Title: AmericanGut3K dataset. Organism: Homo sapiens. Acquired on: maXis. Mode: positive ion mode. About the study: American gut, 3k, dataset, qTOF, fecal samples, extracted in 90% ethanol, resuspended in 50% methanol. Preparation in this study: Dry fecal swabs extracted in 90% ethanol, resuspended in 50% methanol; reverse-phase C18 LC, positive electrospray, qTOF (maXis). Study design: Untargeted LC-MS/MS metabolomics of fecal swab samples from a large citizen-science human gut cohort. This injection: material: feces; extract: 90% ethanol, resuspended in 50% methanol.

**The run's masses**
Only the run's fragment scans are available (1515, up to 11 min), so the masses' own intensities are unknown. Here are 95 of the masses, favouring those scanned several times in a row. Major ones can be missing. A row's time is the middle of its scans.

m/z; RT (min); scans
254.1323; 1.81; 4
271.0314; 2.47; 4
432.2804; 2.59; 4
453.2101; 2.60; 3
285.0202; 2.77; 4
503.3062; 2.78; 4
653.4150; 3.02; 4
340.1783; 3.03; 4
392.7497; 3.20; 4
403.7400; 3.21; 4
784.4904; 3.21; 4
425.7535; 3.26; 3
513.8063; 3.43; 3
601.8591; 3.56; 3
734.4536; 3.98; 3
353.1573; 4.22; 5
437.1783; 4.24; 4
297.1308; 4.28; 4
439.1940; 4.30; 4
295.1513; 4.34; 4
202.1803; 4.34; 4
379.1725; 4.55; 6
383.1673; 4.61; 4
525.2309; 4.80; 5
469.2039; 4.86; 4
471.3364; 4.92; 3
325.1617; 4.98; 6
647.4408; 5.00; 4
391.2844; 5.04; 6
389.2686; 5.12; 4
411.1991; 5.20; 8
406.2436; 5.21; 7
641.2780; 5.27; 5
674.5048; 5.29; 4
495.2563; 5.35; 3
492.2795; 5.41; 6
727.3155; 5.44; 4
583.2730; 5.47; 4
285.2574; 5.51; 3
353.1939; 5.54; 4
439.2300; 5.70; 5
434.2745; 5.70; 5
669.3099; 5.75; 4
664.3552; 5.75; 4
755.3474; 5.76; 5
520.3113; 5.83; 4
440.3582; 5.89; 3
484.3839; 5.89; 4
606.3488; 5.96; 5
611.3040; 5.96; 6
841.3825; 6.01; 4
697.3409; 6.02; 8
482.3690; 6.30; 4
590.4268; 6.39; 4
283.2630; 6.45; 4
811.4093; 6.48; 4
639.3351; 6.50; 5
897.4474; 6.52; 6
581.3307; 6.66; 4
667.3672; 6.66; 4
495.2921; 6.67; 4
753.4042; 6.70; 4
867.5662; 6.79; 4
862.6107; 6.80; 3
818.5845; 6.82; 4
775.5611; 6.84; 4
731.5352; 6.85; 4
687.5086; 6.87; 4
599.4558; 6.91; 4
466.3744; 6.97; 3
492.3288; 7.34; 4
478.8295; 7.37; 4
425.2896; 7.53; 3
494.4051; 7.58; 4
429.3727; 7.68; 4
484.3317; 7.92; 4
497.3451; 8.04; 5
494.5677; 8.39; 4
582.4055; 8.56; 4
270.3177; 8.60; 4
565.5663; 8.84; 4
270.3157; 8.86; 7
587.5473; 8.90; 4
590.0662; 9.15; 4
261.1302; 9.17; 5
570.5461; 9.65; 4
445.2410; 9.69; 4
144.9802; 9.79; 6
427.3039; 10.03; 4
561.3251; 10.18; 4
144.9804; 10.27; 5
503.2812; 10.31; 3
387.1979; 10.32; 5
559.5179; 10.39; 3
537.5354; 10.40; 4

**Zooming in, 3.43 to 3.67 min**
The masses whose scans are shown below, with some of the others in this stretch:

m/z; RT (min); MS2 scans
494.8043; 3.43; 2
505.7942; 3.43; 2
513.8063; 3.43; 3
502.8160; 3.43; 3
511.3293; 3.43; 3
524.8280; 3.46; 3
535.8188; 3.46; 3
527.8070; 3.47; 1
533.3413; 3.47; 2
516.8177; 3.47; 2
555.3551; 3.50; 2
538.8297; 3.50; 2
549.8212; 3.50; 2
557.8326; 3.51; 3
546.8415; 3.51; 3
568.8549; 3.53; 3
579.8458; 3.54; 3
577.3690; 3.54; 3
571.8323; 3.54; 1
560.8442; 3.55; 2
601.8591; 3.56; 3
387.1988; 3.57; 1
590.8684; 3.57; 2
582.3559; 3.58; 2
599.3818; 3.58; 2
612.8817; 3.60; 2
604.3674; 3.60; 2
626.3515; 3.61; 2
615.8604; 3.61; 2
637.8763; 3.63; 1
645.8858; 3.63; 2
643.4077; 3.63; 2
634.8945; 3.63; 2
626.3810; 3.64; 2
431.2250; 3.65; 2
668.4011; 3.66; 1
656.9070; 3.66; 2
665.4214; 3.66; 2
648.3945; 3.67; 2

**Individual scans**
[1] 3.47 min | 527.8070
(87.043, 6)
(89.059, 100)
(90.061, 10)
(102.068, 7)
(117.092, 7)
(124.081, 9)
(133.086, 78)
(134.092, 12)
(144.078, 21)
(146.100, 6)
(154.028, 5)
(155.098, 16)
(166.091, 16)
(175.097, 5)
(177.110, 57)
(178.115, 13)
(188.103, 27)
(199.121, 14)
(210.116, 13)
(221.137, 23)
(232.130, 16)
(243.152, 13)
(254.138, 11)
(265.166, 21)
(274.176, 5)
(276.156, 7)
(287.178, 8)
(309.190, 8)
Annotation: By mass alone: 133.086 C6H13O3+, 117.092 C6H13O2+, 89.059 C4H9O2+, 87.043 C4H7O2+. No formula scored well. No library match.

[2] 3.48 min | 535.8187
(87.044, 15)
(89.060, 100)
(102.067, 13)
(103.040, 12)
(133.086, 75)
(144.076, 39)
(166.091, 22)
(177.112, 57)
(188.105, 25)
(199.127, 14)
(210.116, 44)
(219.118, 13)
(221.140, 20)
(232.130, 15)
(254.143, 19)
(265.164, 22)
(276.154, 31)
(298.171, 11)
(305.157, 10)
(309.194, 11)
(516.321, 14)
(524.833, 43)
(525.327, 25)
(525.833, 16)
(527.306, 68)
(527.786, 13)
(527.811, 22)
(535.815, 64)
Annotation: By mass alone: 103.040 C4H7O3+, 89.060 C4H9O2+, 87.044 C4H7O2+. No formula scored well. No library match.

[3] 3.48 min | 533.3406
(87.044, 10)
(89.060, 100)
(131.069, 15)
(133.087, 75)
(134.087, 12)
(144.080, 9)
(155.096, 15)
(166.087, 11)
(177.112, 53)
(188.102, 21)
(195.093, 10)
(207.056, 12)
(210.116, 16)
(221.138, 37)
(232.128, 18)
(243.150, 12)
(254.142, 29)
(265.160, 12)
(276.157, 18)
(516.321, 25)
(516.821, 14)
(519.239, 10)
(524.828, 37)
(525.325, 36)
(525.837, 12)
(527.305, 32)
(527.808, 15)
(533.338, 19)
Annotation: By mass alone: 133.087 C6H13O3+, 89.060 C4H9O2+, 87.044 C4H7O2+. No formula scored well. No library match.

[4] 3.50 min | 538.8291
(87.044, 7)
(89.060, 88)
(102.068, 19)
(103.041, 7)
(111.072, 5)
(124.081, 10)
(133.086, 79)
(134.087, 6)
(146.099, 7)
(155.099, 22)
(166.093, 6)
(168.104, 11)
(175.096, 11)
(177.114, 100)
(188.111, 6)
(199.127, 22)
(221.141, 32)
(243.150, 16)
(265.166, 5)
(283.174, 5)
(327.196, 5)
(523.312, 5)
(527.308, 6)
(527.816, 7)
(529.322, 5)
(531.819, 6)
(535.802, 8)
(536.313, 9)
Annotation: By mass alone: 89.060 C4H9O2+, 87.044 C4H7O2+. No formula scored well. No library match.

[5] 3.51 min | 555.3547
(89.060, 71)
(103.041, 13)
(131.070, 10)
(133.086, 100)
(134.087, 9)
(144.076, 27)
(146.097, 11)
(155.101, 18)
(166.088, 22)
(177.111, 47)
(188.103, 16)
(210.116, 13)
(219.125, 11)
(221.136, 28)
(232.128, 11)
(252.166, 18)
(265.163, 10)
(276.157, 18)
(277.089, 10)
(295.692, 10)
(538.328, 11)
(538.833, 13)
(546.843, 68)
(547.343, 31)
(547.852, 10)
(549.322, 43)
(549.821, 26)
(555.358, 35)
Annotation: Best ion formula, uncertain: C30H51O9+. A better scan would help confirm this. Much of the strong signal is not assigned to this ion.

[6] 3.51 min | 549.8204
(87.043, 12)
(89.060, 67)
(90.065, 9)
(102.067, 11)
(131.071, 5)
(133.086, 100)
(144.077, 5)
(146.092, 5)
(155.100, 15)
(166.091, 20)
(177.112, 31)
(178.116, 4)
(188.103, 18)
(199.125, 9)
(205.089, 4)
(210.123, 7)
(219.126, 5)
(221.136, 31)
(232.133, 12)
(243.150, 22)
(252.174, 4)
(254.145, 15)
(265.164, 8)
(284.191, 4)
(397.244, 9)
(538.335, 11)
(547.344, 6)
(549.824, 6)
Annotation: By mass alone: 133.086 C6H13O3+, 89.060 C4H9O2+, 87.043 C4H7O2+. No formula scored well. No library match.

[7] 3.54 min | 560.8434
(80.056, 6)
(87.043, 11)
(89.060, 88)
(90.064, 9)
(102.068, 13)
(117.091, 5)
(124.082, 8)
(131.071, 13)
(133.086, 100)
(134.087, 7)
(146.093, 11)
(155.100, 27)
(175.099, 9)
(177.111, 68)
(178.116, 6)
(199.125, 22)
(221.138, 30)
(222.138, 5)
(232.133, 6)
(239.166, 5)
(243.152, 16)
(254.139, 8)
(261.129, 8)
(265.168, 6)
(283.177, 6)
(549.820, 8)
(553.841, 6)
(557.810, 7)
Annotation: By mass alone: 89.060 C4H9O2+, 87.043 C4H7O2+. No formula scored well. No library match.

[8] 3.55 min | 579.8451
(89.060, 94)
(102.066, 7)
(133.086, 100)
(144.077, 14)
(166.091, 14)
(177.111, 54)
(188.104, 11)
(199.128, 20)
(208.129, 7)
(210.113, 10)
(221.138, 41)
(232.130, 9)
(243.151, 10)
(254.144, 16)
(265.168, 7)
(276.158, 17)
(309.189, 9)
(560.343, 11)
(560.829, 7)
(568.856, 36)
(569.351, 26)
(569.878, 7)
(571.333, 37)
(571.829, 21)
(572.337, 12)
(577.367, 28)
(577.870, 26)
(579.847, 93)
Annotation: By mass alone: 89.060 C4H9O2+. No formula scored well. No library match.

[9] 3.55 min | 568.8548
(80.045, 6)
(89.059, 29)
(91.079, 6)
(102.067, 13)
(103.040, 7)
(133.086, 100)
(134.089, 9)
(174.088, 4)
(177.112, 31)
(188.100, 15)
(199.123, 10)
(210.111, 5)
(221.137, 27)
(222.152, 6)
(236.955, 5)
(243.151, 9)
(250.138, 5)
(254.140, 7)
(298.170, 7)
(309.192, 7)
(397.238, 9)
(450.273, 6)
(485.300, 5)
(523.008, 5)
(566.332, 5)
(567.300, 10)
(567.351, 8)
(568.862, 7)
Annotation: By mass alone: 103.040 C4H7O3+, 89.059 C4H9O2+. No formula scored well. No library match.

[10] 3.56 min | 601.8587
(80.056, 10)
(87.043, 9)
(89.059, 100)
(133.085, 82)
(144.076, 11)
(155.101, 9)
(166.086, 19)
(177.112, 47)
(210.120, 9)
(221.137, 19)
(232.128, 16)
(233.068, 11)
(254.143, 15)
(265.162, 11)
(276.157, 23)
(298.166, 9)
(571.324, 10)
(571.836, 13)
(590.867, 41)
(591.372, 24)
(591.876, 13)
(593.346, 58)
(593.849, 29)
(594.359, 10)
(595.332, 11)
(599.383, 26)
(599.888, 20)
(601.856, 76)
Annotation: By mass alone: 144.076 C5H10N3O2+, 89.059 C4H9O2+, 87.043 C4H7O2+. No formula scored well. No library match.

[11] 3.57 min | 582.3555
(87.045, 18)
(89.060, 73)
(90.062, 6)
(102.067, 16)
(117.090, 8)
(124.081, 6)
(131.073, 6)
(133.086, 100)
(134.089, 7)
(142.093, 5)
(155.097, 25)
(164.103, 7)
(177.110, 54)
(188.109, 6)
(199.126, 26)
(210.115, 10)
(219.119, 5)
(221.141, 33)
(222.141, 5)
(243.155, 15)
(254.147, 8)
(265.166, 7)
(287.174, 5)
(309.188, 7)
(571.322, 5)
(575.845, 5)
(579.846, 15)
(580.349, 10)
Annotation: By mass alone: 133.086 C6H13O3+, 89.060 C4H9O2+, 87.045 C4H7O2+. No formula scored well. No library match.

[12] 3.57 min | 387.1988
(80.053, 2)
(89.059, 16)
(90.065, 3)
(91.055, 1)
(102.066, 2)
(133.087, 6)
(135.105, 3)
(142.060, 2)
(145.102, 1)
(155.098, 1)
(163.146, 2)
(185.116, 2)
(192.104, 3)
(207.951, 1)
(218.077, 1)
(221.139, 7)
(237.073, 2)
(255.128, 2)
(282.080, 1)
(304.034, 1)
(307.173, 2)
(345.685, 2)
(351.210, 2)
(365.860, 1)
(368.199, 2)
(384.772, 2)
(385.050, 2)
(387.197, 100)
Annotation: Ion C17H32NaO8+, likely [M+Na]+ of C17H32O8; structure open. Another ion of the same compound would help confirm this.
Fragment ions: 387.197 C17H32NaO8+ precursor; 307.173 C14H27O7+; 221.139 C10H21O5+; 185.116 C10H17O3+; 145.102 C11H13+; 91.055 C7H7+; 89.059 C4H9O2+

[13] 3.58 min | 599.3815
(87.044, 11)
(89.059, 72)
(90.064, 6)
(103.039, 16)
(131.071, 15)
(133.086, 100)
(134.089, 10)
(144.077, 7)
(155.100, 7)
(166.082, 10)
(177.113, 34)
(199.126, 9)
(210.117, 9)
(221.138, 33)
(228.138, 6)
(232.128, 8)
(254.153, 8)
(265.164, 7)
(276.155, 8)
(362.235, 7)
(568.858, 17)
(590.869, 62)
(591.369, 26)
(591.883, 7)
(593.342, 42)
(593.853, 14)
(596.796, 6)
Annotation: By mass alone: 133.086 C6H13O3+, 103.039 C4H7O3+, 89.059 C4H9O2+, 87.044 C4H7O2+. No formula scored well. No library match.

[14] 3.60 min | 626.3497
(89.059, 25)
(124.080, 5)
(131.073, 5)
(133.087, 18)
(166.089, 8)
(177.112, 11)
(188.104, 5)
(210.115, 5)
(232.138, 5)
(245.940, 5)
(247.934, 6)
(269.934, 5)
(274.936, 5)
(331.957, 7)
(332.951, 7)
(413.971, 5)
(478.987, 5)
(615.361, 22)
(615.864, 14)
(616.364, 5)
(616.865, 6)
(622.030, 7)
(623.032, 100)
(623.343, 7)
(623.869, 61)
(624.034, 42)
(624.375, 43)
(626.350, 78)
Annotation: Best ion formula, uncertain: C30H53NNaO11+. Another ion of the same compound would help confirm this. Much of the strong signal is not assigned to this ion.

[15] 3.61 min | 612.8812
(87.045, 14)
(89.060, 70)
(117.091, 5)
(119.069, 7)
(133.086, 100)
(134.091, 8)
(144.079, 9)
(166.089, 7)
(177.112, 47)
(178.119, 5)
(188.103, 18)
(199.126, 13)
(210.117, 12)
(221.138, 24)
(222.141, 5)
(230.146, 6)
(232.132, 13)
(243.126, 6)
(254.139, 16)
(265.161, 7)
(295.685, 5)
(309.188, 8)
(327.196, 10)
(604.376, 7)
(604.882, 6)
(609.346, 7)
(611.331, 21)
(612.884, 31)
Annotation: By mass alone: 133.086 C6H13O3+, 119.069 C5H11O3+, 89.060 C4H9O2+, 87.045 C4H7O2+. No formula scored well. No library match.

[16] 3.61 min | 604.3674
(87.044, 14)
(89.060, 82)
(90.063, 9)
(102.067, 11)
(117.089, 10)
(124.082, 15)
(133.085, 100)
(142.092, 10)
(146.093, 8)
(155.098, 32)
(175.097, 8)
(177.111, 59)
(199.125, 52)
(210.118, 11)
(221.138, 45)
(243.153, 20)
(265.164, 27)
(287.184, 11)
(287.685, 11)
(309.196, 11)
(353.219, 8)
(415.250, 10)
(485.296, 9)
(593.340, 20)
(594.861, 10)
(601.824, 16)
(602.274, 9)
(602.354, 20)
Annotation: Best ion formula, uncertain: C30H54NO11+. A better scan would help confirm this.
Fragment ions: 485.296 C22H45O11+; 415.250 C18H39O10+; 287.184 C15H27O5+; 265.164 C12H25O6+; 221.138 C10H21O5+; 177.111 C8H17O4+; 175.097 C8H15O4+; 133.085 C6H13O3+; 89.060 C4H9O2+; 87.044 C4H7O2+

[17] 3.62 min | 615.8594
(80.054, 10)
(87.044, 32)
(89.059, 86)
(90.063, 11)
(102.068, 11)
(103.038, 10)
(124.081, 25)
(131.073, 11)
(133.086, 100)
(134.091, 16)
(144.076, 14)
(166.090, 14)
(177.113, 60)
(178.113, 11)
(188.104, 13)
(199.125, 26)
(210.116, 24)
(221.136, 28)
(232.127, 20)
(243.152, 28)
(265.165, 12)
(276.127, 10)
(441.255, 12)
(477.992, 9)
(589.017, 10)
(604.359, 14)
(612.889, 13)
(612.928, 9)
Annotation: By mass alone: 133.086 C6H13O3+, 89.059 C4H9O2+, 87.044 C4H7O2+. No formula scored well. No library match.

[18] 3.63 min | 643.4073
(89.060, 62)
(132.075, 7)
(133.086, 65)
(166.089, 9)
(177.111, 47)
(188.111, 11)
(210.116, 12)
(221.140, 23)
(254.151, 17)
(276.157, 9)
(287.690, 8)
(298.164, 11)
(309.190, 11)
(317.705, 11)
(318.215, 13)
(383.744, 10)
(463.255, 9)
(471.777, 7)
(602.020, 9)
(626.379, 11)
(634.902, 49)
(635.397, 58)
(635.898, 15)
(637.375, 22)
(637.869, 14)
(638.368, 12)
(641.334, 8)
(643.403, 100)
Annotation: Neutral losses: NH3 to 626.379. By mass alone: 89.060 C4H9O2+. No formula scored well. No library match.

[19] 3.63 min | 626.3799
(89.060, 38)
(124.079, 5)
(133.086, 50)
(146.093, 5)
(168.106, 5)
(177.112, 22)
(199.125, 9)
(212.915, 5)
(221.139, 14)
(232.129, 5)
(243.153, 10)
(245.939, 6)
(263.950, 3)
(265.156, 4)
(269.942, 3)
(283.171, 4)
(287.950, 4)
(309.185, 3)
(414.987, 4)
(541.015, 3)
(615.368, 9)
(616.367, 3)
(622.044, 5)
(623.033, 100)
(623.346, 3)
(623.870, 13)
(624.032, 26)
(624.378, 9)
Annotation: By mass alone: 133.086 C6H13O3+, 89.060 C4H9O2+. No formula scored well. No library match.

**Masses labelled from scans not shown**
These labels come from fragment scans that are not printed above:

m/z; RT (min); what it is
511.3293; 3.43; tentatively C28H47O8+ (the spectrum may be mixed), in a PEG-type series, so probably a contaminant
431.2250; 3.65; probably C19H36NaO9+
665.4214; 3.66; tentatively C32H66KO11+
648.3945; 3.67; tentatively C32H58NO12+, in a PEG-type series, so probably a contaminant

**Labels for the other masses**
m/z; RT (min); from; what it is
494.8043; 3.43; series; likely a PEG-type polymer or detergent, in a series 44.026 Da apart in neutral mass
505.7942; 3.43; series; likely a PEG-type polymer or detergent, in a series 44.026 Da apart in neutral mass
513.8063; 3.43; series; likely a PEG-type polymer or detergent, in a series 44.026 Da apart in neutral mass
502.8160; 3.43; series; likely a PEG-type polymer or detergent, in a series 44.026 Da apart in neutral mass
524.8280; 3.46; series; likely a PEG-type polymer or detergent, in a series 44.026 Da apart in neutral mass
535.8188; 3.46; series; likely a PEG-type polymer or detergent, in a series 44.026 Da apart in neutral mass
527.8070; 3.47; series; likely a PEG-type polymer or detergent, in a series 44.026 Da apart in neutral mass
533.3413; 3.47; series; likely a PEG-type polymer or detergent, in a series 44.026 Da apart in neutral mass
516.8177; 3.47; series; likely a PEG-type polymer or detergent, in a series 44.026 Da apart in neutral mass
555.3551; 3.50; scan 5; tentatively C30H51O9+ (the spectrum may be mixed), in a PEG-type series, so probably a contaminant
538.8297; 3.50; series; likely a PEG-type polymer or detergent, in a series 44.026 Da apart in neutral mass
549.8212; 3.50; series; likely a PEG-type polymer or detergent, in a series 44.026 Da apart in neutral mass
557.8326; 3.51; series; likely a PEG-type polymer or detergent, in a series 44.026 Da apart in neutral mass
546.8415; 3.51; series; likely a PEG-type polymer or detergent, in a series 44.026 Da apart in neutral mass
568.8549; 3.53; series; likely a PEG-type polymer or detergent, in a series 44.026 Da apart in neutral mass
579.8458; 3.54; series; likely a PEG-type polymer or detergent, in a series 44.026 Da apart in neutral mass
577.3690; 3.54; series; likely a PEG-type polymer or detergent, in a series 44.026 Da apart in neutral mass
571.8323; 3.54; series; likely a PEG-type polymer or detergent, in a series 44.026 Da apart in neutral mass
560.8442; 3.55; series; likely a PEG-type polymer or detergent, in a series 44.026 Da apart in neutral mass
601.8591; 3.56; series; likely a PEG-type polymer or detergent, in a series 44.026 Da apart in neutral mass
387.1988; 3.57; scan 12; probably C17H32O8 [M+Na]+
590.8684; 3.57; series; likely a PEG-type polymer or detergent, in a series 44.026 Da apart in neutral mass
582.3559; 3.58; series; likely a PEG-type polymer or detergent, in a series 44.026 Da apart in neutral mass
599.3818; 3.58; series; likely a PEG-type polymer or detergent, in a series 44.026 Da apart in neutral mass
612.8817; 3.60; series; likely a PEG-type polymer or detergent, in a series 44.026 Da apart in neutral mass
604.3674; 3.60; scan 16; tentatively C30H54NO11+, in a PEG-type series, so probably a contaminant
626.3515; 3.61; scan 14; tentatively C30H53NNaO11+ (the spectrum may be mixed)
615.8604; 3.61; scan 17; not assigned
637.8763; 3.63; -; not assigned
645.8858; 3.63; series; likely a PEG-type polymer or detergent, in a series 44.026 Da apart in neutral mass
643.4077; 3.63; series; likely a PEG-type polymer or detergent, in a series 44.026 Da apart in neutral mass
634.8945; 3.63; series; likely a PEG-type polymer or detergent, in a series 44.026 Da apart in neutral mass
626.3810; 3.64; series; likely a PEG-type polymer or detergent, in a series 44.026 Da apart in neutral mass
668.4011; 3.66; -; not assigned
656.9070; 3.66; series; likely a PEG-type polymer or detergent, in a series 44.026 Da apart in neutral mass